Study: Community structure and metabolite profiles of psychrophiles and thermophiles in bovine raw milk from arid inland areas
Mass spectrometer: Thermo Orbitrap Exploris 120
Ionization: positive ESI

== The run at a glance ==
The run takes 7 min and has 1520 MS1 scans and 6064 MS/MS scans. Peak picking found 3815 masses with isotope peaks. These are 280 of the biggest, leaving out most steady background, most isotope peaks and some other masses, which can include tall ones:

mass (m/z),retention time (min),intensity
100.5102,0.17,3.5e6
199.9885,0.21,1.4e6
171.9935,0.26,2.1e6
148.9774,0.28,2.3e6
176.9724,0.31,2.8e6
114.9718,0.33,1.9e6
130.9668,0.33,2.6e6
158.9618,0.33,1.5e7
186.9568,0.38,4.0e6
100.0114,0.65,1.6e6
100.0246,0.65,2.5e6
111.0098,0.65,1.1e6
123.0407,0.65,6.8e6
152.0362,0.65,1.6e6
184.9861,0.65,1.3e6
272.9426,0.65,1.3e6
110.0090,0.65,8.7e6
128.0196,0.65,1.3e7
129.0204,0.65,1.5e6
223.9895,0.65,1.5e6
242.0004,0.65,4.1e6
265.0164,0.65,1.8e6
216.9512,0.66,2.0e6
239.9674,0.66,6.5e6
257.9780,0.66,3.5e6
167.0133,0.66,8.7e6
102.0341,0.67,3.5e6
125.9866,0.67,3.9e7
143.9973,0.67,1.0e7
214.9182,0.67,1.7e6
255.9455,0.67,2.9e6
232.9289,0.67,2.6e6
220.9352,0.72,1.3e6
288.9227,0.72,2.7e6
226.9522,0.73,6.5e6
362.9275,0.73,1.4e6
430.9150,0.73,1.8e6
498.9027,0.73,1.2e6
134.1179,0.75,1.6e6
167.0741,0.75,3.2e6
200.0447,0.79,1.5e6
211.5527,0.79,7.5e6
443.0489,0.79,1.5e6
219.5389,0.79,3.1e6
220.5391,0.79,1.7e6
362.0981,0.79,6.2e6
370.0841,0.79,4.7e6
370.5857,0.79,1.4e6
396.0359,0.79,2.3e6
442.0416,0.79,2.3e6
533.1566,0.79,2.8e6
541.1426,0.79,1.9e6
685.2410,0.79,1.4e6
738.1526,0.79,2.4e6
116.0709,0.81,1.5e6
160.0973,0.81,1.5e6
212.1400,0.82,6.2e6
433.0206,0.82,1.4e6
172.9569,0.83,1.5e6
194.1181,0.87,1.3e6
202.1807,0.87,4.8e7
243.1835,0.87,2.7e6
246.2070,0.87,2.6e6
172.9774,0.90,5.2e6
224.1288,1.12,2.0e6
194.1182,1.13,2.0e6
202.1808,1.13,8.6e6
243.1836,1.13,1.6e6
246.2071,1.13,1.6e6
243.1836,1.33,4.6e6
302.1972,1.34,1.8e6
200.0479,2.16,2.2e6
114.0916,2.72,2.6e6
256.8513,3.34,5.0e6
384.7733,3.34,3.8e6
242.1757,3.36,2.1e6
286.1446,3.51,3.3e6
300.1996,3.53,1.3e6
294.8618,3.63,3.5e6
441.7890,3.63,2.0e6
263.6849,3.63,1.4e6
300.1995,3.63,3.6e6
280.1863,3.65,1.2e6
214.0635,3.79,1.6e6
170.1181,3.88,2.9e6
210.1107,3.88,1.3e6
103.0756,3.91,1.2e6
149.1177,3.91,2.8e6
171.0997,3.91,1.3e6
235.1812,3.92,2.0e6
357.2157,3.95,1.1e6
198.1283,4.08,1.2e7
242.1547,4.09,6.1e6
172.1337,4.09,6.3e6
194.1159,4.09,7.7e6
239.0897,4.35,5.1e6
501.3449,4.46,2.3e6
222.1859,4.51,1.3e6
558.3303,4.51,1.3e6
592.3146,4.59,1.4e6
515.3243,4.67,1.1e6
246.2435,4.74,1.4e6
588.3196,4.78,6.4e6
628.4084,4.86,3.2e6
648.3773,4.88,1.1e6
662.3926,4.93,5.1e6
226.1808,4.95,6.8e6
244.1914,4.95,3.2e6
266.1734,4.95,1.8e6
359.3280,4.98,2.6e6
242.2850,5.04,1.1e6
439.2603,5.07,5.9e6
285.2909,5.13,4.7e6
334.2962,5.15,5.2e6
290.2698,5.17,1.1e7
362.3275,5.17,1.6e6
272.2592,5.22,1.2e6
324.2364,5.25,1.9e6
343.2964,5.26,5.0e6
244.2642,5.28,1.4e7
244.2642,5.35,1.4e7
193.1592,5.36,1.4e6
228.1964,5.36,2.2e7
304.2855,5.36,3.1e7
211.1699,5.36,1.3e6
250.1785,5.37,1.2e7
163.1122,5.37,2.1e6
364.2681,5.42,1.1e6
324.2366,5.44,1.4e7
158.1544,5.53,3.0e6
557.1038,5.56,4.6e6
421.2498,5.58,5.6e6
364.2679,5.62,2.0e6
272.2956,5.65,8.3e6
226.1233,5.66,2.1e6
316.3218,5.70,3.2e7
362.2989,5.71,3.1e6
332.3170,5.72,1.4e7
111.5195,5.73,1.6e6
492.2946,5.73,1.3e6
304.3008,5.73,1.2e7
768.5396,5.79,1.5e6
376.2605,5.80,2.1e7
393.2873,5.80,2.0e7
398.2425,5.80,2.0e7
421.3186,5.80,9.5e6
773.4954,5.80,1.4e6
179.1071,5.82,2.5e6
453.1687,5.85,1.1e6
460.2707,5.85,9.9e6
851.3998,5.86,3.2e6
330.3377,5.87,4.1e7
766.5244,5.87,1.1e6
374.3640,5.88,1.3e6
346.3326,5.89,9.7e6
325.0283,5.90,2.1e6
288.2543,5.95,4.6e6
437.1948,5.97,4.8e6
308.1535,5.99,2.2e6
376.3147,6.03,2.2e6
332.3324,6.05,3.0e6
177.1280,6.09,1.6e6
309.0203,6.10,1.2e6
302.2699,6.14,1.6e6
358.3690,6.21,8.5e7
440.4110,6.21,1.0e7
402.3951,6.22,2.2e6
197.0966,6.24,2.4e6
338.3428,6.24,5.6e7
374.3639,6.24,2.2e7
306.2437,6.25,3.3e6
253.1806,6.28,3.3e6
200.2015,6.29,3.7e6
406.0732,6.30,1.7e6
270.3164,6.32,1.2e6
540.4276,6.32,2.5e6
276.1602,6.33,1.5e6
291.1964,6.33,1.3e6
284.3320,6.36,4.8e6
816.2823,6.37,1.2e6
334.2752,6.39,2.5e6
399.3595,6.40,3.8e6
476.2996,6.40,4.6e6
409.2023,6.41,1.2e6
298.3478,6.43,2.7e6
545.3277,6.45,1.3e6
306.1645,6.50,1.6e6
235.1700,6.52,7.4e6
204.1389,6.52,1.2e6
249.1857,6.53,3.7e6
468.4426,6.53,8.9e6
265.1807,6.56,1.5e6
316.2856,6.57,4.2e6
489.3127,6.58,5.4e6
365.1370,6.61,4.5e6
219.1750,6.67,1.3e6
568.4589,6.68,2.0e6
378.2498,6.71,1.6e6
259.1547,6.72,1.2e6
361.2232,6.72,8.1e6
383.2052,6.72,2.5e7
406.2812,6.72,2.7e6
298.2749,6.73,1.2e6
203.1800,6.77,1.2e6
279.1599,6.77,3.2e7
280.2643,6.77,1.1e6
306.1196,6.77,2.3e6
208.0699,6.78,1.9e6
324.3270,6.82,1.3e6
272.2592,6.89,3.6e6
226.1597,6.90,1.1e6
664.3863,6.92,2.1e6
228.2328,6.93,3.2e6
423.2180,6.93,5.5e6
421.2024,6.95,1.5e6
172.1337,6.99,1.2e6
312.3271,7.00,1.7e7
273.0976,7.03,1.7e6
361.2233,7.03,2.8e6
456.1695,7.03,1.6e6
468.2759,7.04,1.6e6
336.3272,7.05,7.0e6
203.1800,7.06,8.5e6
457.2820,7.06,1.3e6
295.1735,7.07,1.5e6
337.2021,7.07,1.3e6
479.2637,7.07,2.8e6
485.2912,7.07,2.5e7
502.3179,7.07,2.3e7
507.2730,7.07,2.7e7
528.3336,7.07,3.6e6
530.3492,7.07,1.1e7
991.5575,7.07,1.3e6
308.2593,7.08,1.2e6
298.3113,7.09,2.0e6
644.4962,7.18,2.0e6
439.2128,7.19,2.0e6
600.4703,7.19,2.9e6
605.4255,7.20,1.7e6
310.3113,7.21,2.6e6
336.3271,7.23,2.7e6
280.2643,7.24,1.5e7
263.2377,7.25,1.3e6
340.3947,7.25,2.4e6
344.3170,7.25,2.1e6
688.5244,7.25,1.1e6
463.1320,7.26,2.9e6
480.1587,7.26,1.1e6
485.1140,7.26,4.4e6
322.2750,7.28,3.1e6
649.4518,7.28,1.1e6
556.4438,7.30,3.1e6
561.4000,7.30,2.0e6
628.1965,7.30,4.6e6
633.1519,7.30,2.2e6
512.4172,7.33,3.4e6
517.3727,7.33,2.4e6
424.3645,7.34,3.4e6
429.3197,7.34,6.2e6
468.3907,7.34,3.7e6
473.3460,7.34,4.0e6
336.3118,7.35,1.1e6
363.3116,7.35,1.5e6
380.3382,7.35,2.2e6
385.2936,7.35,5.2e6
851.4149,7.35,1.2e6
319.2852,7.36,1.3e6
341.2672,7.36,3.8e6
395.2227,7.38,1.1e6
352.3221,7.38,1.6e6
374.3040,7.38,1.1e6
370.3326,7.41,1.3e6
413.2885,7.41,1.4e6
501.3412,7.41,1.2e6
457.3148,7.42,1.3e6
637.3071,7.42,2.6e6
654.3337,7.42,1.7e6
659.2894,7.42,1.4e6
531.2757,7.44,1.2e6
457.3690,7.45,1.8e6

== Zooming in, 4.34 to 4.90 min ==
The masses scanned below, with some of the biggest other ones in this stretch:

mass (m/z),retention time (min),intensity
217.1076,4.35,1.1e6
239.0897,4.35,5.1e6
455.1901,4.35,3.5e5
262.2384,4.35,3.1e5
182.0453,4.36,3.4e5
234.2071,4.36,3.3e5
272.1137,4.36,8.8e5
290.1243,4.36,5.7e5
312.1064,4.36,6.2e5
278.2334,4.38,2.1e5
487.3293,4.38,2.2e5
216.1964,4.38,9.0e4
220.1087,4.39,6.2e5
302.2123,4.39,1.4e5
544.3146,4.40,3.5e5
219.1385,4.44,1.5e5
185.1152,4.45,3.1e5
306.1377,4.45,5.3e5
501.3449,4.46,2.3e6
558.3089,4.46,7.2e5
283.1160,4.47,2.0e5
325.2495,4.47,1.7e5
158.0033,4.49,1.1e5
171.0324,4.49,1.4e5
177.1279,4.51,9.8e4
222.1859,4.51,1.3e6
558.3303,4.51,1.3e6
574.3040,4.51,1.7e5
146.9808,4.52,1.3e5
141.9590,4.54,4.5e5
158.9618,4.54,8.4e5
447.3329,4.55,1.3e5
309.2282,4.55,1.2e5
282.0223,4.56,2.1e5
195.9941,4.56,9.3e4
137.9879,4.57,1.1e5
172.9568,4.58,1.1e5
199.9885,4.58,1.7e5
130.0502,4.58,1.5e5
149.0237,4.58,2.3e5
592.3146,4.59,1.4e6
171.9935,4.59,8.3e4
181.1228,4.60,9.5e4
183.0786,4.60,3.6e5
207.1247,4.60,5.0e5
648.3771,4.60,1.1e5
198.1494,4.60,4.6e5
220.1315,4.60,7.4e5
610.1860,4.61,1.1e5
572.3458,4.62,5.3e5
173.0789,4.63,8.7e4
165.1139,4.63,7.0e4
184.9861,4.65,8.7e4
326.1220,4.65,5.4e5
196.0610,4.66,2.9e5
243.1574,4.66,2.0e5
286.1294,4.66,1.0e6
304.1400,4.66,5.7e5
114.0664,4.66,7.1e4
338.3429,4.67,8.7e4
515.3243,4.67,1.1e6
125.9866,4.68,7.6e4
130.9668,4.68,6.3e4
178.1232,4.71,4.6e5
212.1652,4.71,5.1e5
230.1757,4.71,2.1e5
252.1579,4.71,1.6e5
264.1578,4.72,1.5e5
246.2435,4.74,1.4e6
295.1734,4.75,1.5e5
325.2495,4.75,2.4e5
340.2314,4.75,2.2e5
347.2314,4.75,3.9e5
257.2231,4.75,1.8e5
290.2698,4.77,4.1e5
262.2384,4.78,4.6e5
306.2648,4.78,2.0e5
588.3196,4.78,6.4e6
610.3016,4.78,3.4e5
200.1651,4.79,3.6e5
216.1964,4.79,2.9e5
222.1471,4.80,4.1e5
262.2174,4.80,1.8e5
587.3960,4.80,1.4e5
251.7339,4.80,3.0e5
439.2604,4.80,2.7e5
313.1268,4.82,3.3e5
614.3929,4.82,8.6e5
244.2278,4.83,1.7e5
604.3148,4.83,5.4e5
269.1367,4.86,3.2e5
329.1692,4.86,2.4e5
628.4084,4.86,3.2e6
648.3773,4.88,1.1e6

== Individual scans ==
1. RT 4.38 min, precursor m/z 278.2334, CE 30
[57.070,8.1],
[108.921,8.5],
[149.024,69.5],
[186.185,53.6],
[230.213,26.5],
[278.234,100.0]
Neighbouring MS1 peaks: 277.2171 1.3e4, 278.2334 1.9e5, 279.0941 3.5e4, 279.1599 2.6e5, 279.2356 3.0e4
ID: Ion formula probably C14H32NO4+. Confidence 0.79.
Peak assignments: 57.070: C4H9+; 186.185: C11H24NO+ (loss of C3H8O3); 230.213: C13H28NO2+ (loss of CH4O2); 278.234: C14H32NO4+ precursor

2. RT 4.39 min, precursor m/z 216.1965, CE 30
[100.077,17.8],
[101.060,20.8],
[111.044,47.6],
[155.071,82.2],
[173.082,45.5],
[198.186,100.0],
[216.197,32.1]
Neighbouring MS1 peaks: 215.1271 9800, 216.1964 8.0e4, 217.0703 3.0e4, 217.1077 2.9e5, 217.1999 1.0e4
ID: Ion formula probably C12H26NO2+.

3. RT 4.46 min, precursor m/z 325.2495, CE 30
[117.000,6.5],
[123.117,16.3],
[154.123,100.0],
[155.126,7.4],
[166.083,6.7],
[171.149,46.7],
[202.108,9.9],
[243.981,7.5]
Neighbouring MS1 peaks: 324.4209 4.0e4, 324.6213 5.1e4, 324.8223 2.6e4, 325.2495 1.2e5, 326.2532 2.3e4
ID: Likely formula C18H32N2O3 ([M+H]+, ion C18H33N2O3+). Confidence 0.79.
Peak assignments: 123.117: C9H15+; 154.123: C9H16NO+; 171.149: C9H19N2O+

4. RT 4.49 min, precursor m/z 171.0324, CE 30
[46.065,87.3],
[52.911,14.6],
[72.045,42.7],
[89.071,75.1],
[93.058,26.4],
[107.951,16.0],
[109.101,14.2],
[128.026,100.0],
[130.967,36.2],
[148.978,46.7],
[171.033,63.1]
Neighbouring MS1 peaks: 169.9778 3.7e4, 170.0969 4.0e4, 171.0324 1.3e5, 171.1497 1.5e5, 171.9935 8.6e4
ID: [M+H]+ of C7H7ClN2O; best candidate, uncertain: 4-Chlorophenylurea, NC(=O)Nc1ccc(Cl)cc1. The spectrum may be mixed.

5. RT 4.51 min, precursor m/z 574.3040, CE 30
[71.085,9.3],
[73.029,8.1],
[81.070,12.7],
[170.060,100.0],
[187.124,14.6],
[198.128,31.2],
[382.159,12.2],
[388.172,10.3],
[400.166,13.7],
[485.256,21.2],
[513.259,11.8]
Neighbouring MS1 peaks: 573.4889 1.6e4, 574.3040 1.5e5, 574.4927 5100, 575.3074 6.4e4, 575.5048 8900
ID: Ion formula probably C32H40N5O5+. This ion alone may not settle the call. Confidence 0.78.
Peak assignments: 71.085: C5H11+; 73.029: C3H5O2+; 81.070: C6H9+; 170.060: C11H8NO+; 187.124: C12H15N2+; 198.128: C14H16N+; 382.159: C29H20N+; 400.166: C24H22N3O3+; 485.256: C29H33N4O3+ (loss of C3H7NO2)

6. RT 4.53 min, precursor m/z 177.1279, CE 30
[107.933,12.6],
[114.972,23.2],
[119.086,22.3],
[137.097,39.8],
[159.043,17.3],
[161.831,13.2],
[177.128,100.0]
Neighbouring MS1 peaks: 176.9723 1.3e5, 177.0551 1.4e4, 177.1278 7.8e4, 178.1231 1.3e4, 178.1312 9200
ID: Ion formula probably C12H17O+. The spectrum may be mixed.

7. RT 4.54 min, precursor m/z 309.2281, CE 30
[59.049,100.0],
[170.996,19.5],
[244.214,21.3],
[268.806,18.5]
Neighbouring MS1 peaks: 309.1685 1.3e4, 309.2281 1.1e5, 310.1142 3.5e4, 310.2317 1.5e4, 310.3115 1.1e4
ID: Composition C15H33O6+; not identified further. Confidence 0.92.
Chance of each structure for C15H32O6 [M+H]+: 43% PPG (5), CC(O)COC(C)COC(C)COC(C)COC(C)CO; 57% not listed
Peak assignments: 59.049: C3H7O+

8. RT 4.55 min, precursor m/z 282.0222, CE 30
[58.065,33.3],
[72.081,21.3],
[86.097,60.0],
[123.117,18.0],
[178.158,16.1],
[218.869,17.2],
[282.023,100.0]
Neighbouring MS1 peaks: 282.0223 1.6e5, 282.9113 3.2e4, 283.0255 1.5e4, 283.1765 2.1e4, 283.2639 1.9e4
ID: [M+H]+ of C11H14Cl3NO; best candidate, uncertain: Prochloraz BTS40348, CCCNCCOc1c(Cl)cc(Cl)cc1Cl. Confidence 0.57.
Chance of each structure for C11H14Cl3NO [M+H]+: 57% Prochloraz BTS40348, CCCNCCOc1c(Cl)cc(Cl)cc1Cl; 43% not listed
Peak assignments: 58.065: C3H8N+; 72.081: C4H10N+; 86.097: C5H12N+; 123.117: C9H15+; 282.023: C11H15Cl3NO+ precursor

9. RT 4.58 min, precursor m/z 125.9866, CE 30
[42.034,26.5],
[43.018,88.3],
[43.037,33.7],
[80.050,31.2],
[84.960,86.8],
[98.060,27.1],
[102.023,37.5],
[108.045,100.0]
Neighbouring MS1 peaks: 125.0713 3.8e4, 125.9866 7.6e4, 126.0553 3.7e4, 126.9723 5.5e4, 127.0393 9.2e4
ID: Likely inorganic or metal-containing ion. A better scan would help confirm this. Confidence 0.78.

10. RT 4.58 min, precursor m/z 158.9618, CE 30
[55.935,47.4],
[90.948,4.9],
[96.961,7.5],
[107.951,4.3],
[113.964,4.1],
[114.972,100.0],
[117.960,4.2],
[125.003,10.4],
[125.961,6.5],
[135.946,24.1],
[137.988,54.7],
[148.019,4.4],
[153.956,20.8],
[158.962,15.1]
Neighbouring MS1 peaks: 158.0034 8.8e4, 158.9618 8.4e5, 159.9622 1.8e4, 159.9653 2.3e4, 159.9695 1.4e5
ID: Likely salt cluster ion. Confidence 0.80.

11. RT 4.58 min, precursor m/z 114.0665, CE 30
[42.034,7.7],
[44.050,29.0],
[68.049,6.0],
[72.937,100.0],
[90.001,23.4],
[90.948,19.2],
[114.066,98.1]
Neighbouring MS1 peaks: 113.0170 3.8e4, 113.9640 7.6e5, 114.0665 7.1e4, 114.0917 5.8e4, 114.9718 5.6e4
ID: Ion formula probably C4H8N3O+. This spectrum alone may not be enough to confirm it. The spectrum may be mixed.

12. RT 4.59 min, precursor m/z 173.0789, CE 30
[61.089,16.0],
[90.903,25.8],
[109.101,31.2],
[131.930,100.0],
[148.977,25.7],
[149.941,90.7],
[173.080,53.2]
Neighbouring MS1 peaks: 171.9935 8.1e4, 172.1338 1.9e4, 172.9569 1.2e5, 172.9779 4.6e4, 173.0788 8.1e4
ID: Likely inorganic or metal-containing ion. Confidence 0.80. The spectrum may be mixed.

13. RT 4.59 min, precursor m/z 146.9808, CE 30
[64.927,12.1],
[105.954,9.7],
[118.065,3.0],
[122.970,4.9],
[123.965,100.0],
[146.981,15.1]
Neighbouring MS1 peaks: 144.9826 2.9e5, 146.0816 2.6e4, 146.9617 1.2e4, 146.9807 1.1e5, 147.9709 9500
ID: Likely inorganic or metal-containing ion. Confidence 0.65.

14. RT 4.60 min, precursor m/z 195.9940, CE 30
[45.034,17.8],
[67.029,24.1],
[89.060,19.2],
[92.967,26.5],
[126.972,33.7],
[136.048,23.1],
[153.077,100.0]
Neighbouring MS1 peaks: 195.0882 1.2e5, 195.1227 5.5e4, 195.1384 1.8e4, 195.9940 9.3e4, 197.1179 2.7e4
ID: No confident match or formula.

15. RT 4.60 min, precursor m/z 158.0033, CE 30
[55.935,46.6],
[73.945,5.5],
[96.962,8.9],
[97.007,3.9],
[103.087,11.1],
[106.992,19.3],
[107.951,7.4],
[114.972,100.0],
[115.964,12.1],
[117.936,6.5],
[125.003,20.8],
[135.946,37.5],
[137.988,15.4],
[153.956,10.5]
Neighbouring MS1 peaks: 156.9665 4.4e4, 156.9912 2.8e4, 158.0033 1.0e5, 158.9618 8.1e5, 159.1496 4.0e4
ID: Likely inorganic or metal-containing ion. Confidence 0.80.

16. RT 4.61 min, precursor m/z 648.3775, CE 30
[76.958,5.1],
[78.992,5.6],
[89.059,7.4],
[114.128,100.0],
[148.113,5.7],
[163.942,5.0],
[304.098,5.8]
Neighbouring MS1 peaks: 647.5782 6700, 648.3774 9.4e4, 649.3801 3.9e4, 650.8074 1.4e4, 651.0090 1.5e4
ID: Ion formula probably C36H50N5O6+. Confidence 0.63.
Chance of each structure for C36H49N5O6 [M+H]+: 12% CCC(C)C1NC(=O)C2C(CCN2C(=O)C(Cc2ccccc2)NC(=O)C(C(C)CC)N(C)C)Oc2ccc(c(O)c2)C=CNC1=O; 3% CCC(C)C1NC(=O)C2C(CCN2C(=O)C(Cc2ccccc2)NC(=O)C(CC(C)C)N(C)C)Oc2ccc(O)c(c2)C=CNC1=O; 85% not listed
Peak assignments: 114.128: C7H16N+; 148.113: C10H14N+; 304.098: C19H14NO3+

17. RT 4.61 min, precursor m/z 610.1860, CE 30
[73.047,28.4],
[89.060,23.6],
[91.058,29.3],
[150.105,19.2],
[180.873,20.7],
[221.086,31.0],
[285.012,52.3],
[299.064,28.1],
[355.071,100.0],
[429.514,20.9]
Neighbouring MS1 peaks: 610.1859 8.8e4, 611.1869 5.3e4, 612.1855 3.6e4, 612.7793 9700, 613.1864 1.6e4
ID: Likely siloxane background ion. A better scan would help confirm this. Confidence 0.93.

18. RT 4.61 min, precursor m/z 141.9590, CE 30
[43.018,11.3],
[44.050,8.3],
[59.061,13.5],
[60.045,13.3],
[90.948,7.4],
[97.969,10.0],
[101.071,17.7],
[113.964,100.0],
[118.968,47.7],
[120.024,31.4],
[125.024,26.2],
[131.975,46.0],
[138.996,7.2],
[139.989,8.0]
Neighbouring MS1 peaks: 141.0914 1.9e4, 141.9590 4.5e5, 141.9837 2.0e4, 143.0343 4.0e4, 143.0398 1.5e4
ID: Likely inorganic or metal-containing ion. Confidence 0.80.

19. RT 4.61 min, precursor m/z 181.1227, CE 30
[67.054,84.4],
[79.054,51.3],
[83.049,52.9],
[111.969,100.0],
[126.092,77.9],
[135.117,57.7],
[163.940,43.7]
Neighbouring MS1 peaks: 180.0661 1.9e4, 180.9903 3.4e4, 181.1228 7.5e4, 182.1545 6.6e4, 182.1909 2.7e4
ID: Ion formula probably C11H17O2+. Confidence 0.85.
Chance of each structure for C11H16O2 [M+H]+: 19% ethyl 1-prop-2-enylcyclopent-2-ene-1-carboxylate, C=CCC1(C(=O)OCC)C=CCC1; 4% tricyclo[5.2.1.02,6]decane-4-carboxylic acid, O=C(O)C1CC2C3CCC(C3)C2C1; 77% not listed
Peak assignments: 67.054: C5H7+; 79.054: C6H7+; 83.049: C5H7O+ (loss of C6H10O); 135.117: C10H15+ (loss of CH2O2)

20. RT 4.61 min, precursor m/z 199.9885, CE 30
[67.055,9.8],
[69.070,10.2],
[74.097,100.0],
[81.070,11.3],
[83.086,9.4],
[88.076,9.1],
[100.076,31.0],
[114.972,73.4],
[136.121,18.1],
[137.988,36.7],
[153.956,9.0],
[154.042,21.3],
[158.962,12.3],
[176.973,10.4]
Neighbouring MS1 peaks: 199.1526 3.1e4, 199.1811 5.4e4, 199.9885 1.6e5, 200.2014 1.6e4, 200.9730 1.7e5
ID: Likely iron adduct ion: FeC5H8N2O3+. Confidence 0.95.

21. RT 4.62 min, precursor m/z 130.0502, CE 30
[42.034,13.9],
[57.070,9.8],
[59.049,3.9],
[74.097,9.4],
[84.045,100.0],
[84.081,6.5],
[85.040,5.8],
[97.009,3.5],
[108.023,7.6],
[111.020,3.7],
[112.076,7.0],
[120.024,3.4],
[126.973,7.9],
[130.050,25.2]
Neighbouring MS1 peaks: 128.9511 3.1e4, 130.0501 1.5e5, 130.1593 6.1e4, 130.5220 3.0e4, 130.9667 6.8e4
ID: Likely formula C5H7NO3 ([M+H]+, ion C5H8NO3+). Confidence 0.87.
Peak assignments: 42.034: C2H4N+ (loss of C3H4O3); 84.045: C4H6NO+ (loss of CH2O2); 130.050: C5H8NO3+ precursor

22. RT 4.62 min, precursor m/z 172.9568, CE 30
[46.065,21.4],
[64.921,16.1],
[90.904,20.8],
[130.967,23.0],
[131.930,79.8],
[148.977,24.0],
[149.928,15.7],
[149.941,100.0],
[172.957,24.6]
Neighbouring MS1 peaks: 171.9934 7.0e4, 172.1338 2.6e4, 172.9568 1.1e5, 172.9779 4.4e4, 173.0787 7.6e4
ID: Likely inorganic or metal-containing ion. Confidence 0.80. The spectrum may be mixed.

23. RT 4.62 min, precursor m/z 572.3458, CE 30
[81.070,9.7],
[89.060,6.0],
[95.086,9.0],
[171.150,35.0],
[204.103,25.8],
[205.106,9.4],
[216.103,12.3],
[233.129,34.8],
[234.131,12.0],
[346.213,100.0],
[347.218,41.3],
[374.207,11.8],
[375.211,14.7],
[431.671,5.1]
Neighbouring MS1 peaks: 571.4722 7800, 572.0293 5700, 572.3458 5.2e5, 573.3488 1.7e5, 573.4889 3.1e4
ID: By mass alone: 95.086 C7H11+, 89.060 C4H9O2+, 81.070 C6H9+.

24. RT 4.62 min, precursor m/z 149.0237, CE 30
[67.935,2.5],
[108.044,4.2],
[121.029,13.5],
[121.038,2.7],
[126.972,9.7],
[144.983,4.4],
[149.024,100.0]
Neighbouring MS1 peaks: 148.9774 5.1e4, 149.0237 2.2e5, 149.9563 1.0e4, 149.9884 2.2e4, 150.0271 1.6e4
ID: Composition C8H5O3+; not identified further. Possibly formed in the source.

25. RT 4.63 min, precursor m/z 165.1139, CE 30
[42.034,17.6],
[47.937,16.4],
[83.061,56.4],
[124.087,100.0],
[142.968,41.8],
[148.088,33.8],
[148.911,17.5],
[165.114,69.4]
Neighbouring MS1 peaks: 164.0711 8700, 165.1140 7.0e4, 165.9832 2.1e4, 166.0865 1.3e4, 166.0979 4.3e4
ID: Composition C8H13N4+; not identified further. Confidence 1.00.
Peak assignments: 42.034: C2H4N+; 83.061: C4H7N2+ (loss of C4H6N2); 124.087: C6H10N3+ (loss of C2H3N); 148.088: C8H10N3+ (loss of NH3); 165.114: C8H13N4+ precursor

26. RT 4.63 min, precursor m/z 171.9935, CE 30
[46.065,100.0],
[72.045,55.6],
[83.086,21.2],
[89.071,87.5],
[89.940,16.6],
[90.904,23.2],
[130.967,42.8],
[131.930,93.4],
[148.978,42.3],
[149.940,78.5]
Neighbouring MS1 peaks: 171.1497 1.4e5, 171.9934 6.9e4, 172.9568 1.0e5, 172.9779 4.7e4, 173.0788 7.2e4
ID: Unassigned.

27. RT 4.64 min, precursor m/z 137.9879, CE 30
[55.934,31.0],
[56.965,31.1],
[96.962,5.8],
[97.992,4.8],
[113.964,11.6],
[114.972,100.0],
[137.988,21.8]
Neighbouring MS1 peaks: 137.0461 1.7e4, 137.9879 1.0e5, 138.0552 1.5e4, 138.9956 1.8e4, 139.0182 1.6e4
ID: Likely inorganic or metal-containing ion. Confidence 0.80.

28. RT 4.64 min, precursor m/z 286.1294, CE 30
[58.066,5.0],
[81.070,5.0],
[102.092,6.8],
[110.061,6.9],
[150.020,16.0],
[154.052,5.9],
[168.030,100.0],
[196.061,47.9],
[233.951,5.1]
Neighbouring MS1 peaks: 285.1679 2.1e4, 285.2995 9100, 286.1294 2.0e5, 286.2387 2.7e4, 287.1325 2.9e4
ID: Likely formula C13H19NO6 ([M+H]+, ion C13H20NO6+). Confidence 0.81.
Peak assignments: 58.066: C3H8N+; 81.070: C6H9+; 102.092: C5H12NO+; 110.061: C6H8NO+; 150.020: C7H4NO3+; 168.030: C7H6NO4+; 196.061: C9H10NO4+ (loss of C4H10O2)

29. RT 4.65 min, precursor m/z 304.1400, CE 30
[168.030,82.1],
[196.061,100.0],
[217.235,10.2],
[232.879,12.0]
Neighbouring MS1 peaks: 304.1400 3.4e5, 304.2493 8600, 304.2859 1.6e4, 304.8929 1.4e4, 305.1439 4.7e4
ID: Composition C13H22NO7+; not identified further. This ion alone may not settle the call. Some main peaks are unassigned, so the spectrum may be mixed.

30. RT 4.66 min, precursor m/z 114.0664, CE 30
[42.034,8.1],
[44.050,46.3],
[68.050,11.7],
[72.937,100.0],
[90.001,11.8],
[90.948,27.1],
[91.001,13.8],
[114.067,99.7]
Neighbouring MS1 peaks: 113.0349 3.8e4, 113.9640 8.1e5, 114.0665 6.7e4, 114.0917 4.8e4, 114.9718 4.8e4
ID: Ion formula probably C4H8N3O+. This spectrum alone may not be enough to confirm it. The spectrum may be mixed.

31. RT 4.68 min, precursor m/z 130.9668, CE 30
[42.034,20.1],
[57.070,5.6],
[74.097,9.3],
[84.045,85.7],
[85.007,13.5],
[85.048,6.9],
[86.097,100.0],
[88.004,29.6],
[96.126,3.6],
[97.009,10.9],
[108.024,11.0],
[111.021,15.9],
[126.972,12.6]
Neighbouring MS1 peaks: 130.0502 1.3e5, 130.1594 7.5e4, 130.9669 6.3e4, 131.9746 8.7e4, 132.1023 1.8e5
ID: No confident match or formula. The spectrum may be mixed.

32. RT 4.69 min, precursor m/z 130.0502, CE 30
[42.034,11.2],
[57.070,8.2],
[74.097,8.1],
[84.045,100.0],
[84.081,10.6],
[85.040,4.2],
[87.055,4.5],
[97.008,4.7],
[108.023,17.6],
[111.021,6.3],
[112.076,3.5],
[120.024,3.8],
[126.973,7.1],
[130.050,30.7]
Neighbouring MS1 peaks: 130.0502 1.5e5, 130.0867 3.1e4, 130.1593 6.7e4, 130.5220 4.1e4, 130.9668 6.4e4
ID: [M+H]+ of C5H7NO3, probably Pyroglutamic acid, O=C1CCC(C(=O)O)N1. Confidence 0.72. Class: Carboxylic acids and derivatives. The spectrum may be mixed.
Chance of each structure for C5H7NO3 [M+H]+: 72% Pyroglutamic acid, O=C1CCC(C(=O)O)N1; 28% not listed
Peak assignments: 42.034: C2H4N+ (loss of C3H4O3); 84.045: C4H6NO+ (loss of CH2O2); 130.050: C5H8NO3+ precursor

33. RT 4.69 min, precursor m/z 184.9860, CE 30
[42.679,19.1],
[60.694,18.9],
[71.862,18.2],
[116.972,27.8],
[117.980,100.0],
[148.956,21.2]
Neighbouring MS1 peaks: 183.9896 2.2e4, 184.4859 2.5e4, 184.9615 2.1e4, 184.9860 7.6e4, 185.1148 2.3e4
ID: Likely inorganic or metal-containing ion. A better scan would help confirm this. Confidence 0.78. The spectrum may be mixed.

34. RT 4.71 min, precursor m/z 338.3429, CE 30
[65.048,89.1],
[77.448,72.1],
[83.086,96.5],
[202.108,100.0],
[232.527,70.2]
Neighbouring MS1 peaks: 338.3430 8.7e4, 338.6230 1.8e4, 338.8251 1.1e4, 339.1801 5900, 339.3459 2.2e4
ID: Composition C22H44NO+; not identified further. A better scan would help confirm this. Some main peaks are unassigned, so the spectrum may be mixed.

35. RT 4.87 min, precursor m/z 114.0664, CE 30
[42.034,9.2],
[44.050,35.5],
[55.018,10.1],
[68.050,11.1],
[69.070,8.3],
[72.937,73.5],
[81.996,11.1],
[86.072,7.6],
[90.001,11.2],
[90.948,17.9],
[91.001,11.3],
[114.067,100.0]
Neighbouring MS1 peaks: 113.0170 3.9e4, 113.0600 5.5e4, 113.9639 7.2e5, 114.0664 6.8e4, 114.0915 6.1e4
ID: Ion formula probably C4H8N3O+. This spectrum alone may not be enough to confirm it. The spectrum may be mixed.

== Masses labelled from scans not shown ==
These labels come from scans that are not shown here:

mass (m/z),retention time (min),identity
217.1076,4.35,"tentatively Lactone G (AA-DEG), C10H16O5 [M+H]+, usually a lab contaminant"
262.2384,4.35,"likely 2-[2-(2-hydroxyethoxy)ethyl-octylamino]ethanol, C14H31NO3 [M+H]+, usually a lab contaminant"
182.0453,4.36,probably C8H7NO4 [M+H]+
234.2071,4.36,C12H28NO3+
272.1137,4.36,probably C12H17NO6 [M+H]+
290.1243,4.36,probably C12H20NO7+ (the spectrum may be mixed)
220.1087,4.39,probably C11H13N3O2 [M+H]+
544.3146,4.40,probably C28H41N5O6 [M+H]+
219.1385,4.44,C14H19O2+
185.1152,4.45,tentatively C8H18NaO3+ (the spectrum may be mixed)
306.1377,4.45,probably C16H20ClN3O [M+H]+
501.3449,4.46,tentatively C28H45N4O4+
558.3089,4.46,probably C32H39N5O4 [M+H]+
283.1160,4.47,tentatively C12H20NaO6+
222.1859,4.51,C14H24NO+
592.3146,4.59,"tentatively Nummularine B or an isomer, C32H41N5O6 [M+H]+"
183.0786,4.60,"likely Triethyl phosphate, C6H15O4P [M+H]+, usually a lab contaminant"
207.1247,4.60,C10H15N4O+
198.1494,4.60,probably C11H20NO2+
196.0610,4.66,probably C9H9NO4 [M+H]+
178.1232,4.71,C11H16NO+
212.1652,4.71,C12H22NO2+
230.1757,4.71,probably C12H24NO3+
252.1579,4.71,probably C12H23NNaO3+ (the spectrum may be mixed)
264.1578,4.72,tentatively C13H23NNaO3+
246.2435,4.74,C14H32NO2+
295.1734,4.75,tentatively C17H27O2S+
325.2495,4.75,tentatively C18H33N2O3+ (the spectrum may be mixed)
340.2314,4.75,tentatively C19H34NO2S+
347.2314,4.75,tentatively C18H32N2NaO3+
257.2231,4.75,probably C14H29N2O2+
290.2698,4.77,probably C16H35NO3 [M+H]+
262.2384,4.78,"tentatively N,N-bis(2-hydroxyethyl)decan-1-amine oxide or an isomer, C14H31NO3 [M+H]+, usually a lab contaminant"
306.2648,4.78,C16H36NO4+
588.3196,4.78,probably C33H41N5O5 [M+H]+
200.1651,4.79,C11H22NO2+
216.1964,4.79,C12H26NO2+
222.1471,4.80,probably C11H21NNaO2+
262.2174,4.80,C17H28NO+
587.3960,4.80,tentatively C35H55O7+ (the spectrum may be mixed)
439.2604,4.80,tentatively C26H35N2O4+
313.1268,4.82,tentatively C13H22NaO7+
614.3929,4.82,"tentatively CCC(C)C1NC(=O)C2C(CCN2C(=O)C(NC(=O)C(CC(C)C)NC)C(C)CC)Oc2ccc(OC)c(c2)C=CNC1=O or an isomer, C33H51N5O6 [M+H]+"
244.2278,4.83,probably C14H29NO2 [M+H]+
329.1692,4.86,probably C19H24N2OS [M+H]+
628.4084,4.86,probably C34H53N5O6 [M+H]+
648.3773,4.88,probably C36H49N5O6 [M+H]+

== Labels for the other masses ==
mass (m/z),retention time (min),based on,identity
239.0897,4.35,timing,"probably [M+Na]+ of the molecule that gives 217.1076 (tentatively Lactone G (AA-DEG)), usually a lab contaminant"
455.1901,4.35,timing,"probably [2M+Na]+ of the molecule that gives 217.1076 (tentatively Lactone G (AA-DEG)), usually a lab contaminant"
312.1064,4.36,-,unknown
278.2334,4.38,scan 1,tentatively C14H32NO4+
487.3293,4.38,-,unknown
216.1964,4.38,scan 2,tentatively C12H26NO2+
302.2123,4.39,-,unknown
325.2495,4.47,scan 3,probably C18H32N2O3 [M+H]+
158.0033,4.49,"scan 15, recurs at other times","probably an inorganic or metal-containing ion (perhaps background, or a peak's tail)"
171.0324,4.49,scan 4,"tentatively 4-Chlorophenylurea, C7H7ClN2O [M+H]+ (the spectrum may be mixed)"
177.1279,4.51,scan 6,tentatively C12H17O+ (the spectrum may be mixed)
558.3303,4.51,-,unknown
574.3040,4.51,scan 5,tentatively C32H40N5O5+
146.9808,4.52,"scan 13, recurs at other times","probably an inorganic or metal-containing ion (perhaps background, or a peak's tail)"
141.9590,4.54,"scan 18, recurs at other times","probably an inorganic or metal-containing ion (perhaps background, or a peak's tail)"
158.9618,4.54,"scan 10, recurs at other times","probably a salt cluster ion (perhaps background, or a peak's tail)"
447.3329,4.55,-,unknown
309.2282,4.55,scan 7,C15H33O6+
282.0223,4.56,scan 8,"tentatively Prochloraz BTS40348, C11H14Cl3NO [M+H]+"
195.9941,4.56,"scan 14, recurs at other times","unknown (perhaps background, or a peak's tail)"
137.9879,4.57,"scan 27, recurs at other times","probably an inorganic or metal-containing ion (perhaps background, or a peak's tail)"
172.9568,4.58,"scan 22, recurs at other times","probably an inorganic or metal-containing ion (perhaps background, or a peak's tail)"
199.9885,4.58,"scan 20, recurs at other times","probably an iron adduct ion (perhaps background, or a peak's tail)"
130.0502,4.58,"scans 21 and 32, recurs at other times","likely Pyroglutamic acid, C5H7NO3 [M+H]+ (the spectrum may be mixed) (perhaps background, or a peak's tail)"
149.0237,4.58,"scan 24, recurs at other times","probably C8H5O3+ (perhaps background, or a peak's tail)"
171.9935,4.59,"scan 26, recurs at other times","unknown (perhaps background, or a peak's tail)"
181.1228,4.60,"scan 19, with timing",probably [M+H-NH3]+ of the molecule that gives 198.1494 (C11H19NO2)
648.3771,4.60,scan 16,tentatively C36H50N5O6+
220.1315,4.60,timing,probably [M+Na]+ of the molecule that gives 198.1494 (C11H19NO2)
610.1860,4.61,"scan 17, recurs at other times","probably a siloxane background ion (perhaps background, or a peak's tail)"
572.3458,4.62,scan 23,unknown
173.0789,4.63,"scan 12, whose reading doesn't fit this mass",unknown
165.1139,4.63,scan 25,C8H13N4+
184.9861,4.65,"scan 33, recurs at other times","probably an inorganic or metal-containing ion (perhaps background, or a peak's tail)"
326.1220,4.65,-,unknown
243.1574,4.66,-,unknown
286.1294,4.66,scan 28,probably C13H19NO6 [M+H]+
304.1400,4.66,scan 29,probably C13H22NO7+ (the spectrum may be mixed)
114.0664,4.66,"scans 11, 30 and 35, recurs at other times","tentatively C4H8N3O+ (the spectrum may be mixed) (perhaps background, or a peak's tail)"
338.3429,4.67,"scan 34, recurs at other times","probably C22H44NO+ (the spectrum may be mixed) (perhaps background, or a peak's tail)"
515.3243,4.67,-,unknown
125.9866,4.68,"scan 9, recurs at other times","probably an inorganic or metal-containing ion (perhaps background, or a peak's tail)"
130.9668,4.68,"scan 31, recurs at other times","unknown (perhaps background, or a peak's tail)"
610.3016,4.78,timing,probably [M+Na]+ of the molecule that gives 588.3196 (C33H41N5O5)
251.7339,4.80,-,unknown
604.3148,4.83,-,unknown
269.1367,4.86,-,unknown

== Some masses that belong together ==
- At 4.35 min, 3 masses probably come from one molecule, tentatively Lactone G (AA-DEG) (C10H16O5), usually a lab contaminant: 217.1076 [M+H]+, 239.0897 [M+Na]+ and 455.1901 [2M+Na]+.
- At 4.60 min, 3 masses probably come from one molecule, C11H19NO2: 198.1494 [M+H]+, 220.1315 [M+Na]+ and 181.1228 [M+H-NH3]+.
- At 4.78 min, 2 masses probably come from one molecule, C33H41N5O5: 588.3196 [M+H]+ and 610.3016 [M+Na]+.